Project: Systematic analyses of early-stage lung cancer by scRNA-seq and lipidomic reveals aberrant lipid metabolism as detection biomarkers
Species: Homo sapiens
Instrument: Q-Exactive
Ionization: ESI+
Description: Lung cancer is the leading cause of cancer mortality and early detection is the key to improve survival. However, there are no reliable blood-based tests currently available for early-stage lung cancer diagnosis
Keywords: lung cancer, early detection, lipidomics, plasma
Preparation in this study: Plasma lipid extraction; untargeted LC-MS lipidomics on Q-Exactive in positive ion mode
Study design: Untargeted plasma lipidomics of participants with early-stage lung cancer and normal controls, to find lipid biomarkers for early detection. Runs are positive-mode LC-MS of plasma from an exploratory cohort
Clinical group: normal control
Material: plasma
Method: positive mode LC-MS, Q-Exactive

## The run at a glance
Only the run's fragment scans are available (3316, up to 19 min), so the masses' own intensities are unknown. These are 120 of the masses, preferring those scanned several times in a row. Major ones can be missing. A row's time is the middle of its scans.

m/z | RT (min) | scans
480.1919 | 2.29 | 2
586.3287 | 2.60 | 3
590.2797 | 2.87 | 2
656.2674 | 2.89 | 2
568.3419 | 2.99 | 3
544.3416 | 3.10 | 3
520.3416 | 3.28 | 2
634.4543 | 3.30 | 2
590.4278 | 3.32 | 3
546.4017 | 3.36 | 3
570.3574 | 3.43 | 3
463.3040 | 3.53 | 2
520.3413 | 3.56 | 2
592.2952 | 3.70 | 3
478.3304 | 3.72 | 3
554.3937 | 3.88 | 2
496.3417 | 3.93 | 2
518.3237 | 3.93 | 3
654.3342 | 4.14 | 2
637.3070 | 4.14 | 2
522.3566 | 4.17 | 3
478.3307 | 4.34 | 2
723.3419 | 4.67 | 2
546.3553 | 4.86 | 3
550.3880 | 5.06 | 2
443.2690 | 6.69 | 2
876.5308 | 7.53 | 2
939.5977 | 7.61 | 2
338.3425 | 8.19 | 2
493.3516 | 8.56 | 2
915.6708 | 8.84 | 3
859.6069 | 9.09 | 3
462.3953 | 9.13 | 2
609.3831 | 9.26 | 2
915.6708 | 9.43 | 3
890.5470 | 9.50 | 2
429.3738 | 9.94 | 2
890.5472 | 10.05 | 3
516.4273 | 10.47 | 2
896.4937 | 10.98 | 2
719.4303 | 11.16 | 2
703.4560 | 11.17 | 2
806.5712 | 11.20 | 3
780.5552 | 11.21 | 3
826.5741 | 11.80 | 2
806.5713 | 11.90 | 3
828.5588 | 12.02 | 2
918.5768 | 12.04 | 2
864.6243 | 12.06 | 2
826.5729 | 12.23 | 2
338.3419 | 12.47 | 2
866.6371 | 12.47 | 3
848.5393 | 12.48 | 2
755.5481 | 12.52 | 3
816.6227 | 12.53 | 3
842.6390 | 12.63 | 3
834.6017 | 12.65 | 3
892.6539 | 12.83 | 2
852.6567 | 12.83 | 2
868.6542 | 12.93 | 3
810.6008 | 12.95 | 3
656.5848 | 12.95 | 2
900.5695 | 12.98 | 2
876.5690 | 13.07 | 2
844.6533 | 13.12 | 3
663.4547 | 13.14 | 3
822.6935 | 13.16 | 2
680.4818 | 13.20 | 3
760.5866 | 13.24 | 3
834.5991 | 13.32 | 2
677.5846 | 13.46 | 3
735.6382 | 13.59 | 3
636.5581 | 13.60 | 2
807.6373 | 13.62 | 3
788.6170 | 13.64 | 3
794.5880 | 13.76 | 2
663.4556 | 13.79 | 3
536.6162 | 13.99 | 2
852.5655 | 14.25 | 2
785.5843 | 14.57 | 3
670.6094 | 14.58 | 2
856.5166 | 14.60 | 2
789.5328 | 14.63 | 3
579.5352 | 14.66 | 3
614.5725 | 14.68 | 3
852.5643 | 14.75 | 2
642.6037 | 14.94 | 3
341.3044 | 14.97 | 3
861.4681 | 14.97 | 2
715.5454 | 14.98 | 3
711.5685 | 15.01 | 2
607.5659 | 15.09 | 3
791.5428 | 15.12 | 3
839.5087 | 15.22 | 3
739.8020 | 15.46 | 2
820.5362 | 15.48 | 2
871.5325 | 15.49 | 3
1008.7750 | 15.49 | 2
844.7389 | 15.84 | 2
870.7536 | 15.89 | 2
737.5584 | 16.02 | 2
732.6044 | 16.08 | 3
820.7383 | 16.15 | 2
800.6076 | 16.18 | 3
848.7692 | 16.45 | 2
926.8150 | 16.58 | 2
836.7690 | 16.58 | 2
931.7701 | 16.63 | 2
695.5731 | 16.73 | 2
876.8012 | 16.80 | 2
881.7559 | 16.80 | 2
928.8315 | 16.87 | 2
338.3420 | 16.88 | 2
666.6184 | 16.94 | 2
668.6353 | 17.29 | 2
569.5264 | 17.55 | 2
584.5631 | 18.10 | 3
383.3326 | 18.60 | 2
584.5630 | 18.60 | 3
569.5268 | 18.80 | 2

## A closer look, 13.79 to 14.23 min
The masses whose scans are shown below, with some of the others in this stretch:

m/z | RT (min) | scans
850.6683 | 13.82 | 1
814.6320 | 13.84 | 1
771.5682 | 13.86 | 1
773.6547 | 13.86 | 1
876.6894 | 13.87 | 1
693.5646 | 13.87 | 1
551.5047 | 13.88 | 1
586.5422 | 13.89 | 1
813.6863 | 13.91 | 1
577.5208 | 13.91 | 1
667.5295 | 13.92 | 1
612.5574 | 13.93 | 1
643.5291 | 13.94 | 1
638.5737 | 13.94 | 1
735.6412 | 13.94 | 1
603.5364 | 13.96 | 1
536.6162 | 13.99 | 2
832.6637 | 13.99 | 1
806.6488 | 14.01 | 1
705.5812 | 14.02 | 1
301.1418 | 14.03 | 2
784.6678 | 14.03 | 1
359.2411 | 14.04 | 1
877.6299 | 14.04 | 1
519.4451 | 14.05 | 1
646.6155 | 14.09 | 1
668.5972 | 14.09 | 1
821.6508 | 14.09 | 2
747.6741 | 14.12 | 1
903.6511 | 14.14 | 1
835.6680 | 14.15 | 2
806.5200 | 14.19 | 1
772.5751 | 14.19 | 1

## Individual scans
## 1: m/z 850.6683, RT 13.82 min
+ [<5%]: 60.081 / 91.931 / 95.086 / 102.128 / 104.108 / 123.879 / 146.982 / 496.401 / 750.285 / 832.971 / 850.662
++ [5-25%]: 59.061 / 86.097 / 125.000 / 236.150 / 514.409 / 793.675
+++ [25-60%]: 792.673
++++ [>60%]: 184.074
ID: Best ion formula, uncertain: C50H93NO7P+. (p = 0.54).
Assigned peaks: 60.081 C3H10N+ | 86.097 C5H12N+ | 102.128 C6H16N+ | 125.000 C2H6O4P+ | 184.074 C5H15NO4P+

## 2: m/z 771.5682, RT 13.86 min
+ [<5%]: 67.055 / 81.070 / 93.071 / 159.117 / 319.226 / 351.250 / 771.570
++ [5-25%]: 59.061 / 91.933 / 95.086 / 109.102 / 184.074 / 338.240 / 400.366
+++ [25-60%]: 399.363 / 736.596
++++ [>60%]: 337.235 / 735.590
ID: Neutral losses: HCl to 735.590. Small ions: 109.102 C8H13+, 95.086 C7H11+, 59.061 C2H7N2+.

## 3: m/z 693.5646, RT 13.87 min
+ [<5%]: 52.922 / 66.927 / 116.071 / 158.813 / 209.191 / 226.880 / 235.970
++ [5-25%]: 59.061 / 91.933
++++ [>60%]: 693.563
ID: Composition C40H78NaO7+; not identified further. Another ion of the same compound would help confirm this.

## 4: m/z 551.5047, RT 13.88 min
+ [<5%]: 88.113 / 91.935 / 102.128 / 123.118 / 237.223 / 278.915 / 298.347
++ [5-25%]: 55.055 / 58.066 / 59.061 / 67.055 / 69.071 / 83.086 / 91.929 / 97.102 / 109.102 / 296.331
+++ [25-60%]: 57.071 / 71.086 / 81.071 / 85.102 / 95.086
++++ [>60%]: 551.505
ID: Best ion formula, uncertain: C35H67O4+.
Assigned peaks: 55.055 C4H7+ | 57.071 C4H9+ | 67.055 C5H7+ | 69.071 C5H9+ | 71.086 C5H11+ | 81.071 C6H9+ | 83.086 C6H11+ | 85.102 C6H13+ | 95.086 C7H11+ | 97.102 C7H13+ | 109.102 C8H13+ | 123.118 C9H15+ | 237.223 C16H29O+ | 551.505 C35H67O4+ (precursor)

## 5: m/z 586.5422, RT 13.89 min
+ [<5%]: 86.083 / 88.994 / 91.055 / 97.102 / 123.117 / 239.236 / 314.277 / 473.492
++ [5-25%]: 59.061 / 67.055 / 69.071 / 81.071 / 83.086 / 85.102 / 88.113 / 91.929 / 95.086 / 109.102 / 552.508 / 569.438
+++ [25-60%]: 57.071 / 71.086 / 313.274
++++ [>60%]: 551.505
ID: Composition C35H72NO5+; not identified further. (p = 1.00). Class: Glycerolipids.
Assigned peaks: 57.071 C4H9+ | 67.055 C5H7+ | 69.071 C5H9+ | 71.086 C5H11+ | 81.071 C6H9+ | 83.086 C6H11+ | 85.102 C6H13+ | 91.055 C7H7+ | 95.086 C7H11+ | 109.102 C8H13+ | 313.274 C19H37O3+ | 551.505 C35H67O4+ (loss of H2O + NH3)

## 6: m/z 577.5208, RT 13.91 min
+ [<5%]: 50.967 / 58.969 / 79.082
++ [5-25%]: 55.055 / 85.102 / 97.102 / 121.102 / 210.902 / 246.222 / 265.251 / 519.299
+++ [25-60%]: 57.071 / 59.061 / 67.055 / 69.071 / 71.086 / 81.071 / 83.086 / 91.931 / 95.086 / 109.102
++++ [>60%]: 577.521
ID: Composition C37H69O4+; not identified further. (p = 0.90).
Assigned peaks: 55.055 C4H7+ | 57.071 C4H9+ | 67.055 C5H7+ | 69.071 C5H9+ | 71.086 C5H11+ | 81.071 C6H9+ | 83.086 C6H11+ | 85.102 C6H13+ | 95.086 C7H11+ | 97.102 C7H13+ | 109.102 C8H13+ | 121.102 C9H13+ | 577.521 C37H69O4+ (precursor)

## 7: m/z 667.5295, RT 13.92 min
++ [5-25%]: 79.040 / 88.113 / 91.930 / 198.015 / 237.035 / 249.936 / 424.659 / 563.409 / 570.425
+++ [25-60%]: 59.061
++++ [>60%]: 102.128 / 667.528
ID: Composition C41H72NaO5+; not identified further. Another ion of the same compound would help confirm this. Some main peaks are unassigned, so the spectrum may be mixed.

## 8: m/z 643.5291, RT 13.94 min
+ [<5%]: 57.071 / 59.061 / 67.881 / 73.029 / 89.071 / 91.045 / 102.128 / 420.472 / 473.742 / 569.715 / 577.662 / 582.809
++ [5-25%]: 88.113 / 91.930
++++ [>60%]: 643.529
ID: Composition C39H72NaO5+; not identified further. Another ion of the same compound would help confirm this.

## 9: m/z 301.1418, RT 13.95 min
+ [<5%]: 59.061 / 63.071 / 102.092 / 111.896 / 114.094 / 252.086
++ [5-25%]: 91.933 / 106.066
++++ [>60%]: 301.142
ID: Small ions: 106.066 C7H8N+, 59.061 C2H7N2+.

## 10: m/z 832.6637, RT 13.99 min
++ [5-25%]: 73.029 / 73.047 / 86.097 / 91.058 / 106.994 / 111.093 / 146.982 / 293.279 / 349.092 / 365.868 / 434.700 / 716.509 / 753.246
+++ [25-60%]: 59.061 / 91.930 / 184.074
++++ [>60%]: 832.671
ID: Small ions: 111.093 C6H11N2+, 86.097 C5H12N+, 73.029 C3H5O2+, 59.061 C2H7N2+.

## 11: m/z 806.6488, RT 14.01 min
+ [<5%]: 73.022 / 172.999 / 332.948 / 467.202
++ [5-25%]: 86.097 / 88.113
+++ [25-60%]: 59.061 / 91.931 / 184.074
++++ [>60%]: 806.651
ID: Small ions: 88.113 C5H14N+, 86.097 C5H12N+, 59.061 C2H7N2+.

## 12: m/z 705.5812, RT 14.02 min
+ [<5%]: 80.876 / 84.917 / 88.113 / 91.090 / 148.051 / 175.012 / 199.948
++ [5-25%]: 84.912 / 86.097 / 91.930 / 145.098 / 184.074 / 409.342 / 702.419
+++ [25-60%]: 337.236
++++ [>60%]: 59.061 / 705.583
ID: Best ion formula, uncertain: C45H78NaO4+. A better scan would help confirm this.

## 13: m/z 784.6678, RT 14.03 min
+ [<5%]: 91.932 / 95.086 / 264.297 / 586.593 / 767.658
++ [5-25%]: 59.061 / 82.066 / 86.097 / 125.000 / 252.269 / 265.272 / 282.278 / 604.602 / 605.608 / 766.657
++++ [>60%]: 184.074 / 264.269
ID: [M+H]+ of HexCer 18:1;O2/22:0, C46H89NO8 (rule-based lipid annotation). Double-bond positions are not determined.
Assigned peaks: 82.066 C5H8N+ | 252.269 C17H34N+ | 264.269 C18H34N+ | 604.602 C40H78NO2+ | 766.657 C46H88NO7+ (loss of H2O)

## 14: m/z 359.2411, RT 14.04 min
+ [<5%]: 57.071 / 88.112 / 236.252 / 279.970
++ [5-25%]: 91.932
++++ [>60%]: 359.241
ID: Composition C17H36NaO6+; not identified further. Another ion of the same compound would help confirm this.

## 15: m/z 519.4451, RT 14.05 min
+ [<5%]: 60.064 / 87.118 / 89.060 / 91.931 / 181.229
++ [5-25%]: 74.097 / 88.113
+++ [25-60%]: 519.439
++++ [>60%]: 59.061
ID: Small ions: 88.113 C5H14N+, 74.097 C4H12N+, 59.061 C2H7N2+.

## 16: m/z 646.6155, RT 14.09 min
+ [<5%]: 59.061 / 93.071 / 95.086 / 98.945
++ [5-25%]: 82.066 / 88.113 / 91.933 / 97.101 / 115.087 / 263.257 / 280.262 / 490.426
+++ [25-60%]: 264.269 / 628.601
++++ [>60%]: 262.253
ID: [M+H]+ of Cer 42:3;O2, C42H79NO3. (p = 0.94).
Assigned peaks: 82.066 C5H8N+ | 88.113 C5H14N+ | 93.071 C7H9+ | 95.086 C7H11+ | 97.101 C7H13+ | 262.253 C18H32N+ | 264.269 C18H34N+ | 490.426 C31H56NO3+

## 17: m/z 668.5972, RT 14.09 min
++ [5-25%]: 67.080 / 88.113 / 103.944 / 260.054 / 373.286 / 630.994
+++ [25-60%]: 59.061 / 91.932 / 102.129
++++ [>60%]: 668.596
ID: Comes out with scan 16, and the two masses fit one molecule, C42H79NO3, as [M+H]+ there and [M+Na]+ here. The ion is then C42H79NNaO3+.

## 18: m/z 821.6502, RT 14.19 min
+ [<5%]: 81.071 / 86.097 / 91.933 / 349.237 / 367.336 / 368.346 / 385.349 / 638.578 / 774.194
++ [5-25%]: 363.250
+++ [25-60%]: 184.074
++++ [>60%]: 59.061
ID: Likely formula C46H91N2O6P ([M+Na]+, ion C46H91N2NaO6P+). A better scan would help confirm this. (p = 0.87).
Assigned peaks: 59.061 C2H7N2+

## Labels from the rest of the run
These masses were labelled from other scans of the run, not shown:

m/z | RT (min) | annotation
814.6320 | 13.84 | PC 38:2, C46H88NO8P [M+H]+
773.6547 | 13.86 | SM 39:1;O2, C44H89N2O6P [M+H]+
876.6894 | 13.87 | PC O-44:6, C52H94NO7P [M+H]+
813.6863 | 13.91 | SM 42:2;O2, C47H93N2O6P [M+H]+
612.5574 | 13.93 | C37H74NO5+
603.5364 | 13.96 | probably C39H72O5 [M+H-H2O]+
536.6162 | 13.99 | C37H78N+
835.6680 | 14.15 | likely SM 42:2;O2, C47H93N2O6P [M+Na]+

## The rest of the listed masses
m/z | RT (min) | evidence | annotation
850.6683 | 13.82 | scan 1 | tentatively C50H93NO7P+
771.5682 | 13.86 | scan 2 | unlabelled
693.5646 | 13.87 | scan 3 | probably C40H78NaO7+
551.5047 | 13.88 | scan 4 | tentatively C35H67O4+
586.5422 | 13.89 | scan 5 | C35H72NO5+
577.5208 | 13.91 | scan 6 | C37H69O4+
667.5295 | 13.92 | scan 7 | probably C41H72NaO5+ (the spectrum may be mixed)
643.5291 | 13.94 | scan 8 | probably C39H72NaO5+
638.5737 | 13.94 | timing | probably [M+NH4]+ of the molecule that gives 603.5364 (C39H72O5)
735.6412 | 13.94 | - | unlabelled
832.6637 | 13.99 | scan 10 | unlabelled
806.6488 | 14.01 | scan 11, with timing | probably [M+Na]+ of the molecule that gives 784.6678 (HexCer 18:1;O2/22:0)
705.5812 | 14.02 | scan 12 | tentatively C45H78NaO4+
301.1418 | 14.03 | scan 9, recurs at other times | unlabelled (perhaps background, or a peak's tail)
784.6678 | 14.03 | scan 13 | HexCer 18:1;O2/22:0, C46H89NO8 [M+H]+
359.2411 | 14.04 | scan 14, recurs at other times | probably C17H36NaO6+ (perhaps background, or a peak's tail)
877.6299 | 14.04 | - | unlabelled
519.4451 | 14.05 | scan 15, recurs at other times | unlabelled (perhaps background, or a peak's tail)
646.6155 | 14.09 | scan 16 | Cer 42:3;O2, C42H79NO3 [M+H]+
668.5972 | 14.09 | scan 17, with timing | probably [M+Na]+ of the molecule that gives 646.6155 (Cer 42:3;O2)
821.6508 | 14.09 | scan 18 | probably C46H91N2O6P [M+Na]+
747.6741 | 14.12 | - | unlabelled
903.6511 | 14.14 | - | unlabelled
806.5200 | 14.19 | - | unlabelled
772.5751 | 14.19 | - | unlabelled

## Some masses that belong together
- At 13.96 min, 2 masses probably come from one molecule, C39H72O5: 603.5364 [M+H-H2O]+ and 638.5737 [M+NH4]+.
- At 14.03 min, 2 masses probably come from one molecule, HexCer 18:1;O2/22:0 (C46H89NO8): 784.6678 [M+H]+ and 806.6488 [M+Na]+.
- At 14.09 min, 2 masses probably come from one molecule, Cer 42:3;O2 (C42H79NO3): 646.6155 [M+H]+ and 668.5972 [M+Na]+.